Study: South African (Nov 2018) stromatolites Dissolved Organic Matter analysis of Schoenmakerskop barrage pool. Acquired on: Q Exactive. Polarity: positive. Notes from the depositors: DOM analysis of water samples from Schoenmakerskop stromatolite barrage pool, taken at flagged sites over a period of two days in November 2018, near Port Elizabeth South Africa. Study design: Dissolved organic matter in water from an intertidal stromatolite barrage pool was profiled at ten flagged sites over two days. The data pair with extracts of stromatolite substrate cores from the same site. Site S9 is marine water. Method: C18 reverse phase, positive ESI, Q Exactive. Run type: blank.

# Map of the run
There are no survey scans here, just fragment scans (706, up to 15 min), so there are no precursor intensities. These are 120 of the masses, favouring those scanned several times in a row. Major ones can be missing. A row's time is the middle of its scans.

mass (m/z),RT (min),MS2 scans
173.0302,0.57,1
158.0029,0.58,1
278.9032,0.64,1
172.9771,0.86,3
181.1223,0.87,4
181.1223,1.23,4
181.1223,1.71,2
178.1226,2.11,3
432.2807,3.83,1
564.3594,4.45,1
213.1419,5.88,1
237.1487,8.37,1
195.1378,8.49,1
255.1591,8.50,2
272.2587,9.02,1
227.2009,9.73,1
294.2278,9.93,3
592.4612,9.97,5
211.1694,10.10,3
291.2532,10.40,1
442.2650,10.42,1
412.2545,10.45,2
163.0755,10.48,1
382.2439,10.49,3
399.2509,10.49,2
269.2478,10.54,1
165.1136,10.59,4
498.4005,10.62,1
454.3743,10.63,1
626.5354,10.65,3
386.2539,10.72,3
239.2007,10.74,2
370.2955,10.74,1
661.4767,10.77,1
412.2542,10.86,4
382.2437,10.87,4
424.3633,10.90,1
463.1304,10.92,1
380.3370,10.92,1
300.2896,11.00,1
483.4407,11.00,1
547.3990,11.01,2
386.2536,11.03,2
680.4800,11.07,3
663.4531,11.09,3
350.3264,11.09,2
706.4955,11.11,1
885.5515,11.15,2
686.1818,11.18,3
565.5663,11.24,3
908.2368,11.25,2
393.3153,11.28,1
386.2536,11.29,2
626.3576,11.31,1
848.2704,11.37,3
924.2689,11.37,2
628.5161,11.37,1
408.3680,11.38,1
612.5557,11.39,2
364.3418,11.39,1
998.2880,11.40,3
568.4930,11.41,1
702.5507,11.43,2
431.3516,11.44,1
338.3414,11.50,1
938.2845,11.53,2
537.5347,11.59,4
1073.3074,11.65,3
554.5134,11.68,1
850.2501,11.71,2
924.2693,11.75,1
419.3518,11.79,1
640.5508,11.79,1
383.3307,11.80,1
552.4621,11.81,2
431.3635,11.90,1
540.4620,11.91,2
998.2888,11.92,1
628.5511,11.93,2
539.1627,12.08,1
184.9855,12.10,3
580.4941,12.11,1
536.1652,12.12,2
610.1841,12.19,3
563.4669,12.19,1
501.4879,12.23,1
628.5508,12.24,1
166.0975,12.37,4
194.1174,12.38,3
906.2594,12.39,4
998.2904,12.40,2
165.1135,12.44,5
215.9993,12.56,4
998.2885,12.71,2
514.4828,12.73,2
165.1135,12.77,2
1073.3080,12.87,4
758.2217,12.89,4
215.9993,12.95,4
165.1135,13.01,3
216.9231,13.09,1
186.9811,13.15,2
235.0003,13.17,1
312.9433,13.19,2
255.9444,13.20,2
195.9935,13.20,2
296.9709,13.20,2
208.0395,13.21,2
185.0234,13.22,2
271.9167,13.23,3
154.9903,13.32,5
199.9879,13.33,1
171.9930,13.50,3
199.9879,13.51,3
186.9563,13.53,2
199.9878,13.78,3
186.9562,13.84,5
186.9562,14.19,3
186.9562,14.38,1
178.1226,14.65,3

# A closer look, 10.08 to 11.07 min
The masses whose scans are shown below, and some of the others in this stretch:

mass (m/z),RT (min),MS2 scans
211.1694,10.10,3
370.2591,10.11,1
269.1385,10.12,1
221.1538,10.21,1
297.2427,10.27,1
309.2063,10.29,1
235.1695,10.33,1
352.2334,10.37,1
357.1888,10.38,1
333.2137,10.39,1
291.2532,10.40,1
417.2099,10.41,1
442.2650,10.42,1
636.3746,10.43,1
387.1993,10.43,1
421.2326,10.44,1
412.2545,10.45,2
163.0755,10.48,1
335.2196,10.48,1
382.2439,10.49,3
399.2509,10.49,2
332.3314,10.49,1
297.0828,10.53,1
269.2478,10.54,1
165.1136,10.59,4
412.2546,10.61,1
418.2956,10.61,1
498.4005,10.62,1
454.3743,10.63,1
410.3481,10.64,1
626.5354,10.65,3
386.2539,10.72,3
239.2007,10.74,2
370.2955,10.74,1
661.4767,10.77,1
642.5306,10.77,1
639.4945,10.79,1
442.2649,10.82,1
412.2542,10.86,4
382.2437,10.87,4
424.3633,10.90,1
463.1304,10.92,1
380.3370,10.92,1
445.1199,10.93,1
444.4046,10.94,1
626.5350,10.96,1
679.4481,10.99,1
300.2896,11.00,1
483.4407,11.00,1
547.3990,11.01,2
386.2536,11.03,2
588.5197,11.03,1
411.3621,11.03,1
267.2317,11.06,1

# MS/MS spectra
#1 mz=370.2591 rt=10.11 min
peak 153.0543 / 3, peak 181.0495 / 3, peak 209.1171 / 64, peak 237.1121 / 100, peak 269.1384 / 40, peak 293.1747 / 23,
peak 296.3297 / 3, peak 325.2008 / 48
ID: Ion formula probably C20H36NO5+.
Peak assignments: m/z 209.1171 C12H17O3+ (C8H19NO2 lost); m/z 269.1384 C14H21O5+ (C6H15N lost); m/z 293.1747 C17H25O4+; m/z 325.2008 C18H29O5+ (C2H7N lost)

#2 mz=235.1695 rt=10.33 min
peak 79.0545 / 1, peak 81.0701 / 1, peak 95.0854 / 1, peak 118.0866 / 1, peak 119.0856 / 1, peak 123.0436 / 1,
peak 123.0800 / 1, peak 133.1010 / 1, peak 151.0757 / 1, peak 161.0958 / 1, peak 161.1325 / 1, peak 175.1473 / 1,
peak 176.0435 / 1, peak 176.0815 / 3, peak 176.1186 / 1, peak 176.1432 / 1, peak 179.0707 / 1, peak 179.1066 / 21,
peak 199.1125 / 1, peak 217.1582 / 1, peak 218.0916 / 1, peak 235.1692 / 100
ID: Likely formula C15H22O2 ([M+H]+, ion C15H23O2+).
Peak assignments: m/z 95.0854 C7H11+ (C8H12O2 lost); m/z 133.1010 C10H13+ (C5H10O2 lost); m/z 161.0958 C11H13O+ (C4H10O lost); m/z 175.1473 C13H19+ (C2H4O2 lost); m/z 179.1066 C11H15O2+ (C4H8 lost); m/z 217.1582 C15H21O+ (H2O lost); m/z 235.1692 C15H23O2+ precursor
Ranked candidates for C15H22O2 [M+H]+: 3,5-Ditert-butyl-4-hydroxybenzaldehyde, CC(C)(C)c1cc(C=O)cc(C(C)(C)C)c1O (46%); 3,5-Di-tert-butylsalicylaldehyde, CC(C)(C)c1cc(C=O)c(O)c(C(C)(C)C)c1 (8%); 3,5-Di-tert-butylbenzoic acid, CC(C)(C)c1cc(C(=O)O)cc(C(C)(C)C)c1 (7%); other (39%)

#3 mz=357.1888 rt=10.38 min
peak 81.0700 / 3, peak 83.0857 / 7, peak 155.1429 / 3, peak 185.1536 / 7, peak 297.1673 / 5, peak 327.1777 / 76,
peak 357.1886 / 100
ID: Ion formula probably C16H30NaO7+.
Peak assignments: m/z 83.0857 C6H11+; m/z 185.1536 C11H21O2+ (C5H9NaO5 lost); m/z 297.1673 C14H26NaO5+ (C2H4O2 lost); m/z 327.1777 C15H28NaO6+ (CH2O lost); m/z 357.1886 C16H30NaO7+ precursor

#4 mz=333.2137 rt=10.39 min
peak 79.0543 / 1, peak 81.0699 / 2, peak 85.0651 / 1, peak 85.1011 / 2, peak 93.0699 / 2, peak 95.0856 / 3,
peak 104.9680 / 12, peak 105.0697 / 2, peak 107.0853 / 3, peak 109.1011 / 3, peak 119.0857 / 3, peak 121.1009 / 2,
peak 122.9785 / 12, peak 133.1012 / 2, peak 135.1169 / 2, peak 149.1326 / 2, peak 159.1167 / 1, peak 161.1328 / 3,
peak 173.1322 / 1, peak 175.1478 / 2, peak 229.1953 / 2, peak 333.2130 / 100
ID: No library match. Formula: undetermined. Small ions: 161.1328 C12H17+, 149.1326 C11H17+, 135.1169 C10H15+, 133.1012 C10H13+, 121.1009 C9H13+, 119.0857 C9H11+, 109.1011 C8H13+, 107.0853 C8H11+, 105.0697 C8H9+, 95.0856 C7H11+, 93.0699 C7H9+, 85.1011 C6H13+, 85.0651 C5H9O+, 81.0699 C6H9+, 79.0543 C6H7+.

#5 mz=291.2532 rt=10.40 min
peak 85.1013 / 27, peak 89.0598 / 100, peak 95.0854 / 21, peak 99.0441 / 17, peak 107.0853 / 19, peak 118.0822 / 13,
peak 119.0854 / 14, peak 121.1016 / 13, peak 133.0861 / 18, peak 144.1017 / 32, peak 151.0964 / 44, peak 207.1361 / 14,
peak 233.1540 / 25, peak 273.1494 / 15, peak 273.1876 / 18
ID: Likely formula C16H34O4 ([M+H]+, ion C16H35O4+). Class: Organooxygen compounds.
Peak assignments: m/z 85.1013 C6H13+; m/z 95.0854 C7H11+; m/z 99.0441 C5H7O2+; m/z 107.0853 C8H11+; m/z 119.0854 C9H11+; m/z 121.1016 C9H13+; m/z 151.0964 C6H15O4+ (C10H20 lost)
Ranked candidates for C16H34O4 [M+H]+: 2-[2-(2-decoxyethoxy)ethoxy]ethanol, CCCCCCCCCCOCCOCCOCCO (44%); 2-[2-[2-(3-methylnonoxy)ethoxy]ethoxy]ethanol, CCCCCCC(C)CCOCCOCCOCCO (4%); 2-[2-[2-(7-methylnonoxy)ethoxy]ethoxy]ethanol, CCC(C)CCCCCCOCCOCCOCCO (3%); other (49%)

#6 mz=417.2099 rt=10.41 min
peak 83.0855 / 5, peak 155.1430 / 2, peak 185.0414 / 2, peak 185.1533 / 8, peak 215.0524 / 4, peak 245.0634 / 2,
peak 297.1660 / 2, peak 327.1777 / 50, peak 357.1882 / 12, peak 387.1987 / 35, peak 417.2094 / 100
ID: Likely formula C18H34O9 ([M+Na]+, ion C18H34NaO9+). Another ion of the same compound would help confirm this.
Peak assignments: m/z 83.0855 C6H11+; m/z 185.1533 C11H21O2+; m/z 215.0524 C7H12NaO6+; m/z 245.0634 C8H14NaO7+ (C10H20O2 lost); m/z 327.1777 C15H28NaO6+ (C3H6O3 lost); m/z 357.1882 C16H30NaO7+ (C2H4O2 lost); m/z 387.1987 C17H32NaO8+ (CH2O lost); m/z 417.2094 C18H34NaO9+ precursor

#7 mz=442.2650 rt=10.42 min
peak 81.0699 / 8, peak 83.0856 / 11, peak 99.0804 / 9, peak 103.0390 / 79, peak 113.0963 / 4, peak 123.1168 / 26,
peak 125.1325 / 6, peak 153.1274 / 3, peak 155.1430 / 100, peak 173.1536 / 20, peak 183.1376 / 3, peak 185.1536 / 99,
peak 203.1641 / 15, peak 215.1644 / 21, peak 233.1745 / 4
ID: Likely formula C19H36O10 ([M+NH4]+, ion C19H40NO10+).
Peak assignments: m/z 81.0699 C6H9+; m/z 83.0856 C6H11+; m/z 99.0804 C6H11O+; m/z 103.0390 C4H7O3+; m/z 113.0963 C7H13O+; m/z 123.1168 C9H15+; m/z 125.1325 C9H17+; m/z 155.1430 C10H19O+; m/z 173.1536 C10H21O2+; m/z 185.1536 C11H21O2+; m/z 203.1641 C11H23O3+; m/z 215.1644 C12H23O3+

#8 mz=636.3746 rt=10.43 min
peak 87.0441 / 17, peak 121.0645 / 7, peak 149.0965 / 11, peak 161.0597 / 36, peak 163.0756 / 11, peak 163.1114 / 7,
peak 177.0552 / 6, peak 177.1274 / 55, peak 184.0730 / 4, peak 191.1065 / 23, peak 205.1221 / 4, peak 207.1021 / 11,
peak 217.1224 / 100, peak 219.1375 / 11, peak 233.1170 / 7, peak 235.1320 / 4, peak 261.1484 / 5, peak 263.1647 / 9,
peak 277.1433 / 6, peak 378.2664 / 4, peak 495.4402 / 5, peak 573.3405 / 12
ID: Ion formula probably C34H54NO10+.
Peak assignments: m/z 87.0441 C4H7O2+; m/z 121.0645 C8H9O+; m/z 149.0965 C10H13O+; m/z 161.0597 C10H9O2+; m/z 163.0756 C10H11O2+; m/z 163.1114 C11H15O+; m/z 177.0552 C10H9O3+; m/z 177.1274 C12H17O+; m/z 191.1065 C12H15O2+; m/z 205.1221 C13H17O2+; m/z 207.1021 C12H15O3+; m/z 217.1224 C14H17O2+; m/z 219.1375 C14H19O2+; m/z 233.1170 C14H17O3+; m/z 261.1484 C16H21O3+; m/z 263.1647 C16H23O3+; m/z 277.1433 C16H21O4+; m/z 573.3405 C33H49O8+ (CH5NO2 lost)

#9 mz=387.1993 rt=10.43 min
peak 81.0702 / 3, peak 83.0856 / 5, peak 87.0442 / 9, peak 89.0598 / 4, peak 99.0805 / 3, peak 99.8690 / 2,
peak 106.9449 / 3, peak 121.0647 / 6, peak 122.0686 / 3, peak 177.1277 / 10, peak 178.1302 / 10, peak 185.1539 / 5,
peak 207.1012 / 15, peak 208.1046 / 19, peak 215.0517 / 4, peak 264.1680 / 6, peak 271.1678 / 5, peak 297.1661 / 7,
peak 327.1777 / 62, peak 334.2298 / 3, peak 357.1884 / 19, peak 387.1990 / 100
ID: Ion formula probably C17H32NaO8+.
Peak assignments: m/z 81.0702 C6H9+; m/z 83.0856 C6H11+; m/z 87.0442 C4H7O2+; m/z 89.0598 C4H9O2+; m/z 99.0805 C6H11O+; m/z 121.0647 C8H9O+; m/z 177.1277 C12H17O+; m/z 185.1539 C11H21O2+; m/z 207.1012 C12H15O3+; m/z 215.0517 C7H12NaO6+ (C10H20O2 lost); m/z 297.1661 C14H26NaO5+ (C3H6O3 lost); m/z 327.1777 C15H28NaO6+ (C2H4O2 lost); m/z 357.1884 C16H30NaO7+ (CH2O lost); m/z 387.1990 C17H32NaO8+ precursor

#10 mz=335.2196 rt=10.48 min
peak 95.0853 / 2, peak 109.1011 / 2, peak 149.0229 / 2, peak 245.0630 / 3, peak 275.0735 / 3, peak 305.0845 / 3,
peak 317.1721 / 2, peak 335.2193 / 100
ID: Composition C18H32NaO4+; not identified further. Another ion of the same compound would help confirm this.

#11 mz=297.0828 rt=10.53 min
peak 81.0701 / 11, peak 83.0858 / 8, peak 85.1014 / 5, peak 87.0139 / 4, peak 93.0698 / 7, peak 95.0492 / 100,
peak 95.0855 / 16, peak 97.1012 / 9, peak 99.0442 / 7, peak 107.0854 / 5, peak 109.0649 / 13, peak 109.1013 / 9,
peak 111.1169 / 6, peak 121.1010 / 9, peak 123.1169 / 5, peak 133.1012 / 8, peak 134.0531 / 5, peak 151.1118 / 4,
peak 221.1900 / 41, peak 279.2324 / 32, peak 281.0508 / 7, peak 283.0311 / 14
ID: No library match. Formula: undetermined. Small ions: 133.1012 C10H13+, 109.0649 C7H9O+, 107.0854 C8H11+, 99.0442 C5H7O2+, 95.0855 C7H11+, 95.0492 C6H7O+, 93.0698 C7H9+, 83.0858 C6H11+, 81.0701 C6H9+.

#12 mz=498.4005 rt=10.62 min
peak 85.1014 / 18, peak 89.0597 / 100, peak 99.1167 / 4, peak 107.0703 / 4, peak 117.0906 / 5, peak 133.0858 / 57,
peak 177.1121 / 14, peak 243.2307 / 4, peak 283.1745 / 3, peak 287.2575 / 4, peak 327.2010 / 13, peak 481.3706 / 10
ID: Tentatively CCCCCCCCCCCOCCOCCOCCOCCOCCOCCOCCO or a related isomer (C25H52O8, [M+NH4]+). Class: Organooxygen compounds.
Peak assignments: m/z 85.1014 C6H13+; m/z 89.0597 C4H9O2+; m/z 99.1167 C7H15+; m/z 117.0906 C6H13O2+; m/z 133.0858 C6H13O3+; m/z 177.1121 C8H17O4+; m/z 327.2010 C14H31O8+ (C11H25N lost)

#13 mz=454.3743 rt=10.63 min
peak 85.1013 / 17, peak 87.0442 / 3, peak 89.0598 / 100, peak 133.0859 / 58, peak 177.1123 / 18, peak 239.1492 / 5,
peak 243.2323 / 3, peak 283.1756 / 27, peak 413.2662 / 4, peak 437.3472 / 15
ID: Tentatively CCCCCCCCCCCOCCOCCOCCOCCOCCOCCO or a related isomer (C23H48O7, [M+NH4]+). Class: Organooxygen compounds.
Peak assignments: m/z 85.1013 C6H13+; m/z 89.0598 C4H9O2+; m/z 133.0859 C6H13O3+; m/z 177.1123 C8H17O4+; m/z 239.1492 C10H23O6+; m/z 283.1756 C12H27O7+ (C11H25N lost); m/z 437.3472 C23H49O7+ (NH3 lost)

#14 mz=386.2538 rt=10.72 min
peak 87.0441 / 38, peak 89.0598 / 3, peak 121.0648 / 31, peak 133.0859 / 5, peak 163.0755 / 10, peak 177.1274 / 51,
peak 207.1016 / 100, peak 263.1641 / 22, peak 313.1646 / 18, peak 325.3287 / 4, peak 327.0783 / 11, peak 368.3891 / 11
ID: Likely Cc1cc(CCC(=O)OCCOCCOCCO)cc(C(C)(C)C)c1O (C20H32O6, [M+NH4]+).
Peak assignments: m/z 87.0441 C4H7O2+; m/z 121.0648 C8H9O+; m/z 133.0859 C6H13O3+; m/z 163.0755 C10H11O2+; m/z 177.1274 C12H17O+; m/z 207.1016 C12H15O3+; m/z 313.1646 C16H25O6+ (C4H11N lost)
Ranked candidates for C20H32O6 [M+NH4]+: Cc1cc(CCC(=O)OCCOCCOCCO)cc(C(C)(C)C)c1O (79%); other (21%)

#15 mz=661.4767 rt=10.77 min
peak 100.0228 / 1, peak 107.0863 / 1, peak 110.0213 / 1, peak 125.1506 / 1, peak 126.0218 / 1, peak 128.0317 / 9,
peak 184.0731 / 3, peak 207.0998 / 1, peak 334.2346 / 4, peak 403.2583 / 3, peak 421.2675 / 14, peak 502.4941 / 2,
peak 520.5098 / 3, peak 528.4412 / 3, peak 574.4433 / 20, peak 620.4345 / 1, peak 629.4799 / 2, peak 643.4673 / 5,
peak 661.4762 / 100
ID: Tentatively CC(C)CCCCCCCC=CCCC(=O)OC(CCCCCCCCCCC(C)C)CC(=O)NCC(=O)NC(CO)C(=O)O or a related isomer (C36H66N2O7, [M+Na]+). Class: Carboxylic acids and derivatives.
Peak assignments: m/z 107.0863 C8H11+; m/z 110.0213 C3H5NNaO2+; m/z 128.0317 C3H7NNaO3+; m/z 207.0998 C10H16NaO3+; m/z 334.2346 C18H33NNaO3+; m/z 421.2675 C21H38N2NaO5+; m/z 520.5098 C34H66NO2+ (C2NNaO5 lost); m/z 528.4412 C34H58NO3+; m/z 574.4433 C33H61NNaO5+ (C3H5NO2 lost); m/z 643.4673 C36H64N2NaO6+ (H2O lost); m/z 661.4762 C36H66N2NaO7+ precursor

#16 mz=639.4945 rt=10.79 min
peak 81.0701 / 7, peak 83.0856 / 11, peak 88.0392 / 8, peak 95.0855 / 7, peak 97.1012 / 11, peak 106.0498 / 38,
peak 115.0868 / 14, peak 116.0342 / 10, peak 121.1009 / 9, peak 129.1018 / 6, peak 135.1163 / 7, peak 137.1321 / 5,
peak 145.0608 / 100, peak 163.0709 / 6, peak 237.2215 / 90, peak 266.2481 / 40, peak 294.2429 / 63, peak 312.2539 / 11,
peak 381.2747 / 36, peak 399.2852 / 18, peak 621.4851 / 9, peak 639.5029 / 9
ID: Appears at about the same time as scan 15, and the two masses fit one molecule, C36H66N2O7, as [M+Na]+ there and [M+H]+ here. That would make the ion C36H67N2O7+.
Peak assignments: m/z 81.0701 C6H9+; m/z 83.0856 C6H11+; m/z 88.0392 C3H6NO2+; m/z 95.0855 C7H11+; m/z 97.1012 C7H13+; m/z 106.0498 C3H8NO3+; m/z 115.0868 C5H11N2O+; m/z 116.0342 C4H6NO3+; m/z 121.1009 C9H13+; m/z 129.1018 C6H13N2O+; m/z 135.1163 C10H15+; m/z 137.1321 C10H17+; m/z 145.0608 C5H9N2O3+; m/z 163.0709 C5H11N2O4+; m/z 237.2215 C16H29O+; m/z 266.2481 C17H32NO+; m/z 294.2429 C18H32NO2+; m/z 312.2539 C18H34NO3+; m/z 381.2747 C21H37N2O4+; m/z 399.2852 C21H39N2O5+; m/z 621.4851 C36H65N2O6+ (H2O lost)

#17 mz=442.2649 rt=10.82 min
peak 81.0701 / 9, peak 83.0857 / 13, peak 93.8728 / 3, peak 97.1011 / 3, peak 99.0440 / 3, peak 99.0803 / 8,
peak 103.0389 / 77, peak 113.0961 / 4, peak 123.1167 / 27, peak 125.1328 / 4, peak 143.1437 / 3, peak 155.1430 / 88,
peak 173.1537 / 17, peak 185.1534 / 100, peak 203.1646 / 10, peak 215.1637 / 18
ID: Likely formula C19H36O10 ([M+NH4]+, ion C19H40NO10+).
Peak assignments: m/z 81.0701 C6H9+; m/z 83.0857 C6H11+; m/z 99.0803 C6H11O+; m/z 103.0389 C4H7O3+; m/z 123.1167 C9H15+; m/z 125.1328 C9H17+; m/z 155.1430 C10H19O+; m/z 173.1537 C10H21O2+; m/z 185.1534 C11H21O2+; m/z 203.1646 C11H23O3+; m/z 215.1637 C12H23O3+

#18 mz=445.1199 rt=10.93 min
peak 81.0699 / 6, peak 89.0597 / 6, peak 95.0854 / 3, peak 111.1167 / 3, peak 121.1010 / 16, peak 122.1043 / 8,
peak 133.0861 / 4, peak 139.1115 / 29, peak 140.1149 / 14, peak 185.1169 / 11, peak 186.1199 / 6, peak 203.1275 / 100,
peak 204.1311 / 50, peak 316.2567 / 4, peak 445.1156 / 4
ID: Ion formula probably C23H20F3N2O2S+. Another ion of the same compound would help confirm this.

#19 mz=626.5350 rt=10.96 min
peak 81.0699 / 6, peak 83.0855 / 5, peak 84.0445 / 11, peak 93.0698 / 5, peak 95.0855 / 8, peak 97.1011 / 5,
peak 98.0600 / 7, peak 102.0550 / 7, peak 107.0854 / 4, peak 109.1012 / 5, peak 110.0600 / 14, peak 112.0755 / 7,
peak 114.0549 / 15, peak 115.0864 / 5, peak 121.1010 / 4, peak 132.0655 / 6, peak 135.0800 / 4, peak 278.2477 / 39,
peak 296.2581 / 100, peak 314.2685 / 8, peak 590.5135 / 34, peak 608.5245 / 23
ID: Tentatively the lipid Cer 37:2;O5 (C37H71NO6, [M+H]+).
Peak assignments: m/z 81.0699 C6H9+; m/z 83.0855 C6H11+; m/z 84.0445 C4H6NO+; m/z 93.0698 C7H9+; m/z 95.0855 C7H11+; m/z 97.1011 C7H13+; m/z 98.0600 C5H8NO+; m/z 102.0550 C4H8NO2+; m/z 109.1012 C8H13+; m/z 110.0600 C6H8NO+; m/z 112.0755 C6H10NO+; m/z 114.0549 C5H8NO2+; m/z 132.0655 C5H10NO3+; m/z 278.2477 C18H32NO+; m/z 296.2581 C18H34NO2+; m/z 314.2685 C18H36NO3+; m/z 590.5135 C37H68NO4+ (2 H2O lost); m/z 608.5245 C37H70NO5+ (H2O lost)

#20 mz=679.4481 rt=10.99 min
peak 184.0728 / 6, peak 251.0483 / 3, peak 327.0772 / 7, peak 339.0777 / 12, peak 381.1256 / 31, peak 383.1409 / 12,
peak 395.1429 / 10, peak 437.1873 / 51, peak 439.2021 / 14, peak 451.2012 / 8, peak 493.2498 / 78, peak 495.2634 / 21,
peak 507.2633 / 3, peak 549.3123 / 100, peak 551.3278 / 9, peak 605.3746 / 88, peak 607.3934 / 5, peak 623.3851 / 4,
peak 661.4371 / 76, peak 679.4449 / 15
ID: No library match. Formula candidates: C34H68N2O7PS+, score 0.09. Mass differences fit H2O to 661.4371.

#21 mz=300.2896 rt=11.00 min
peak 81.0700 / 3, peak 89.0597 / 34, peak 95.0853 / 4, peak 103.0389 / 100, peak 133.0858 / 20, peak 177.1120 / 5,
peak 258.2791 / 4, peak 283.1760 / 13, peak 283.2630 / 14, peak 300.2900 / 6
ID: Composition C18H38NO2+; not identified further. Possibly formed in the source. Much of the strong signal is not assigned to this ion.

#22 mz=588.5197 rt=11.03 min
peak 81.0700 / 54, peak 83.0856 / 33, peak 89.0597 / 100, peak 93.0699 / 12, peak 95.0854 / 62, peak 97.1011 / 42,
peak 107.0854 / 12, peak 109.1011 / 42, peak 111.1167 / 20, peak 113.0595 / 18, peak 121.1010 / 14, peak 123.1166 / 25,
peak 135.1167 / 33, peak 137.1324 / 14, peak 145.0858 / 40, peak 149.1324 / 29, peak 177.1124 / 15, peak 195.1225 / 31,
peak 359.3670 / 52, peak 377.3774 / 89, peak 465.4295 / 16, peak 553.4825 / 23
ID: Likely formula C34H66O6 ([M+NH4]+, ion C34H70NO6+). Class: Glycerolipids.
Peak assignments: m/z 81.0700 C6H9+; m/z 83.0856 C6H11+; m/z 93.0699 C7H9+; m/z 95.0854 C7H11+; m/z 97.1011 C7H13+; m/z 107.0854 C8H11+; m/z 109.1011 C8H13+; m/z 111.1167 C8H15+; m/z 113.0595 C6H9O2+; m/z 121.1010 C9H13+; m/z 123.1166 C9H15+; m/z 135.1167 C10H15+; m/z 137.1324 C10H17+; m/z 145.0858 C7H13O3+; m/z 149.1324 C11H17+; m/z 195.1225 C8H19O5+; m/z 553.4825 C34H65O5+ (H2O + NH3 lost)

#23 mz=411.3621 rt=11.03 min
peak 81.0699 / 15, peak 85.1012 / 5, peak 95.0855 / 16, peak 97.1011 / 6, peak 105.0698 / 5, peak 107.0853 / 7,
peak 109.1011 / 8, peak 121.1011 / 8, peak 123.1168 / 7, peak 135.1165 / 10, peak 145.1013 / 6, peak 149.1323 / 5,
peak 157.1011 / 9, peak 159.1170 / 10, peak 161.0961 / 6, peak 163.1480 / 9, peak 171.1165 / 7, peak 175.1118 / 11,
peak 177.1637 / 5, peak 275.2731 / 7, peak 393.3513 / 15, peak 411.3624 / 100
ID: Composition C29H47O+; not identified further.
Peak assignments: m/z 81.0699 C6H9+; m/z 85.1012 C6H13+; m/z 95.0855 C7H11+; m/z 97.1011 C7H13+; m/z 105.0698 C8H9+; m/z 107.0853 C8H11+; m/z 109.1011 C8H13+; m/z 121.1011 C9H13+; m/z 123.1168 C9H15+; m/z 135.1165 C10H15+; m/z 145.1013 C11H13+; m/z 149.1323 C11H17+; m/z 157.1011 C12H13+; m/z 159.1170 C12H15+; m/z 161.0961 C11H13O+; m/z 163.1480 C12H19+; m/z 171.1165 C13H15+; m/z 175.1118 C12H15O+; m/z 177.1637 C13H21+; m/z 275.2731 C20H35+ (C9H12O lost); m/z 393.3513 C29H45+ (H2O lost); m/z 411.3624 C29H47O+ precursor
Ranked candidates for C29H48O2 [M+H-H2O]+: 6alpha-hydroxystigmast-4-en-3-one, CCC(CCC(C)C1CCC2C3CC(O)C4=CC(=O)CCC4(C)C3CCC12C)C(C)C (27%); 1alpha-Hydroxyvitamin D5, C=C1C(=CC=C2CCCC3(C)C2CCC3C(C)CCC(CC)C(C)C)CC(O)CC1O (3%); other (70%)

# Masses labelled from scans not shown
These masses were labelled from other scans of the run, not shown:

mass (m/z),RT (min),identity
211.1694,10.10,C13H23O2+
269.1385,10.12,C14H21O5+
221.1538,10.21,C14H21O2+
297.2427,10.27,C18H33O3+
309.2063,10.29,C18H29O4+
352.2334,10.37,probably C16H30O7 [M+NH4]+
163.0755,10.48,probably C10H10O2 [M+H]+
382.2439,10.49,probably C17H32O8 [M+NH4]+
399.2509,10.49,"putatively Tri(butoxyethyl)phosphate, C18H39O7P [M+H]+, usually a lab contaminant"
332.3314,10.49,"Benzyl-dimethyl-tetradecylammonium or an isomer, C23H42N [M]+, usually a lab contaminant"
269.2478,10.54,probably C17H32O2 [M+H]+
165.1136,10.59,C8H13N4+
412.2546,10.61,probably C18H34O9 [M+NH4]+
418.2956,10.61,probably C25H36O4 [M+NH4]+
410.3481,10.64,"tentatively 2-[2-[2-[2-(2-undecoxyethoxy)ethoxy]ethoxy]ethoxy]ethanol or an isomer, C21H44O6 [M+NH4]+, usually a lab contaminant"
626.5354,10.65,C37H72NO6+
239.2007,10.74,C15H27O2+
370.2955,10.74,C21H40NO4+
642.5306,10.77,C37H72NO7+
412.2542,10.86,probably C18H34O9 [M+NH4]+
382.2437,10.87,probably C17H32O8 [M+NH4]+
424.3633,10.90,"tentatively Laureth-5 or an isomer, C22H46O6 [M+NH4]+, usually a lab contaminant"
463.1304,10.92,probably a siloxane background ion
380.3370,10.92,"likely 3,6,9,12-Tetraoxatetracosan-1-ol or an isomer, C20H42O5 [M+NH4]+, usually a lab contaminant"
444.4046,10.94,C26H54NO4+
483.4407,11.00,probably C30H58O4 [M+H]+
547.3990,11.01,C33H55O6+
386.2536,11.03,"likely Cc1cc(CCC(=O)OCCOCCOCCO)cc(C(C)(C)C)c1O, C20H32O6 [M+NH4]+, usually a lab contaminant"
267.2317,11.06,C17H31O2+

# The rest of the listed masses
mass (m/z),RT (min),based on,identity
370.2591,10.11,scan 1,tentatively C20H36NO5+
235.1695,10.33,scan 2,probably C15H22O2 [M+H]+
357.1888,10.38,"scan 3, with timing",probably [M+Na]+ of the molecule that gives 352.2334 (C16H30O7)
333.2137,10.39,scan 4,unknown
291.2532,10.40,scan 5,probably C16H34O4 [M+H]+
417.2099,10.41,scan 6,probably C18H34O9 [M+Na]+
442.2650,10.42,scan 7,probably C19H36O10 [M+NH4]+
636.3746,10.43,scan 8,tentatively C34H54NO10+
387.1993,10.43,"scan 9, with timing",probably [M+Na]+ of the molecule that gives 382.2439 (C17H32O8)
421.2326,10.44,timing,"probably [M+Na]+ of the molecule that gives 399.2509 (putatively Tri(butoxyethyl)phosphate), usually a lab contaminant"
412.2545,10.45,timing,probably [M+NH4]+ of the molecule that gives 417.2099 (C18H34O9)
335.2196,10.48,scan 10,probably C18H32NaO4+
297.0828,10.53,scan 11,unknown
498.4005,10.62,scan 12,"tentatively CCCCCCCCCCCOCCOCCOCCOCCOCCOCCOCCO or an isomer, C25H52O8 [M+NH4]+, usually a lab contaminant"
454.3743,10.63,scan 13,"tentatively CCCCCCCCCCCOCCOCCOCCOCCOCCOCCO or an isomer, C23H48O7 [M+NH4]+, usually a lab contaminant"
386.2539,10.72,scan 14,"likely Cc1cc(CCC(=O)OCCOCCOCCO)cc(C(C)(C)C)c1O, C20H32O6 [M+NH4]+, usually a lab contaminant"
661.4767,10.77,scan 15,"tentatively CC(C)CCCCCCCC=CCCC(=O)OC(CCCCCCCCCCC(C)C)CC(=O)NCC(=O)NC(CO)C(=O)O or an isomer, C36H66N2O7 [M+Na]+"
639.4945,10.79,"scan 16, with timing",probably [M+H]+ of the molecule that gives 661.4767 (C36H66N2O7)
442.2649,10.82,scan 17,probably C19H36O10 [M+NH4]+
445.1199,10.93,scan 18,tentatively C23H20F3N2O2S+
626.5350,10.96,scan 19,"tentatively Cer 37:2;O5, C37H71NO6 [M+H]+"
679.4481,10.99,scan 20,unknown
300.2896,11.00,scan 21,probably C18H38NO2+ (the spectrum may be mixed)
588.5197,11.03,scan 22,probably C34H66O6 [M+NH4]+
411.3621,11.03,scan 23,C29H47O+

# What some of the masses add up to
- At 10.37 min, 2 masses probably come from one molecule, C16H30O7: 352.2334 [M+NH4]+ and 357.1888 [M+Na]+.
- At 10.41 min, 2 masses probably come from one molecule, C18H34O9: 417.2099 [M+Na]+ and 412.2545 [M+NH4]+.
- At 10.49 min, 2 masses probably come from one molecule, C17H32O8: 382.2439 [M+NH4]+ and 387.1993 [M+Na]+.
- At 10.49 min, 2 masses probably come from one molecule, putatively Tri(butoxyethyl)phosphate (C18H39O7P), usually a lab contaminant: 399.2509 [M+H]+ and 421.2326 [M+Na]+.
- At 10.77 min, 2 masses probably come from one molecule, tentatively CC(C)CCCCCCCC=CCCC(=O)OC(CCCCCCCCCCC(C)C)CC(=O)NCC(=O)NC(CO)C(=O)O or an isomer (C36H66N2O7): 661.4767 [M+Na]+ and 639.4945 [M+H]+.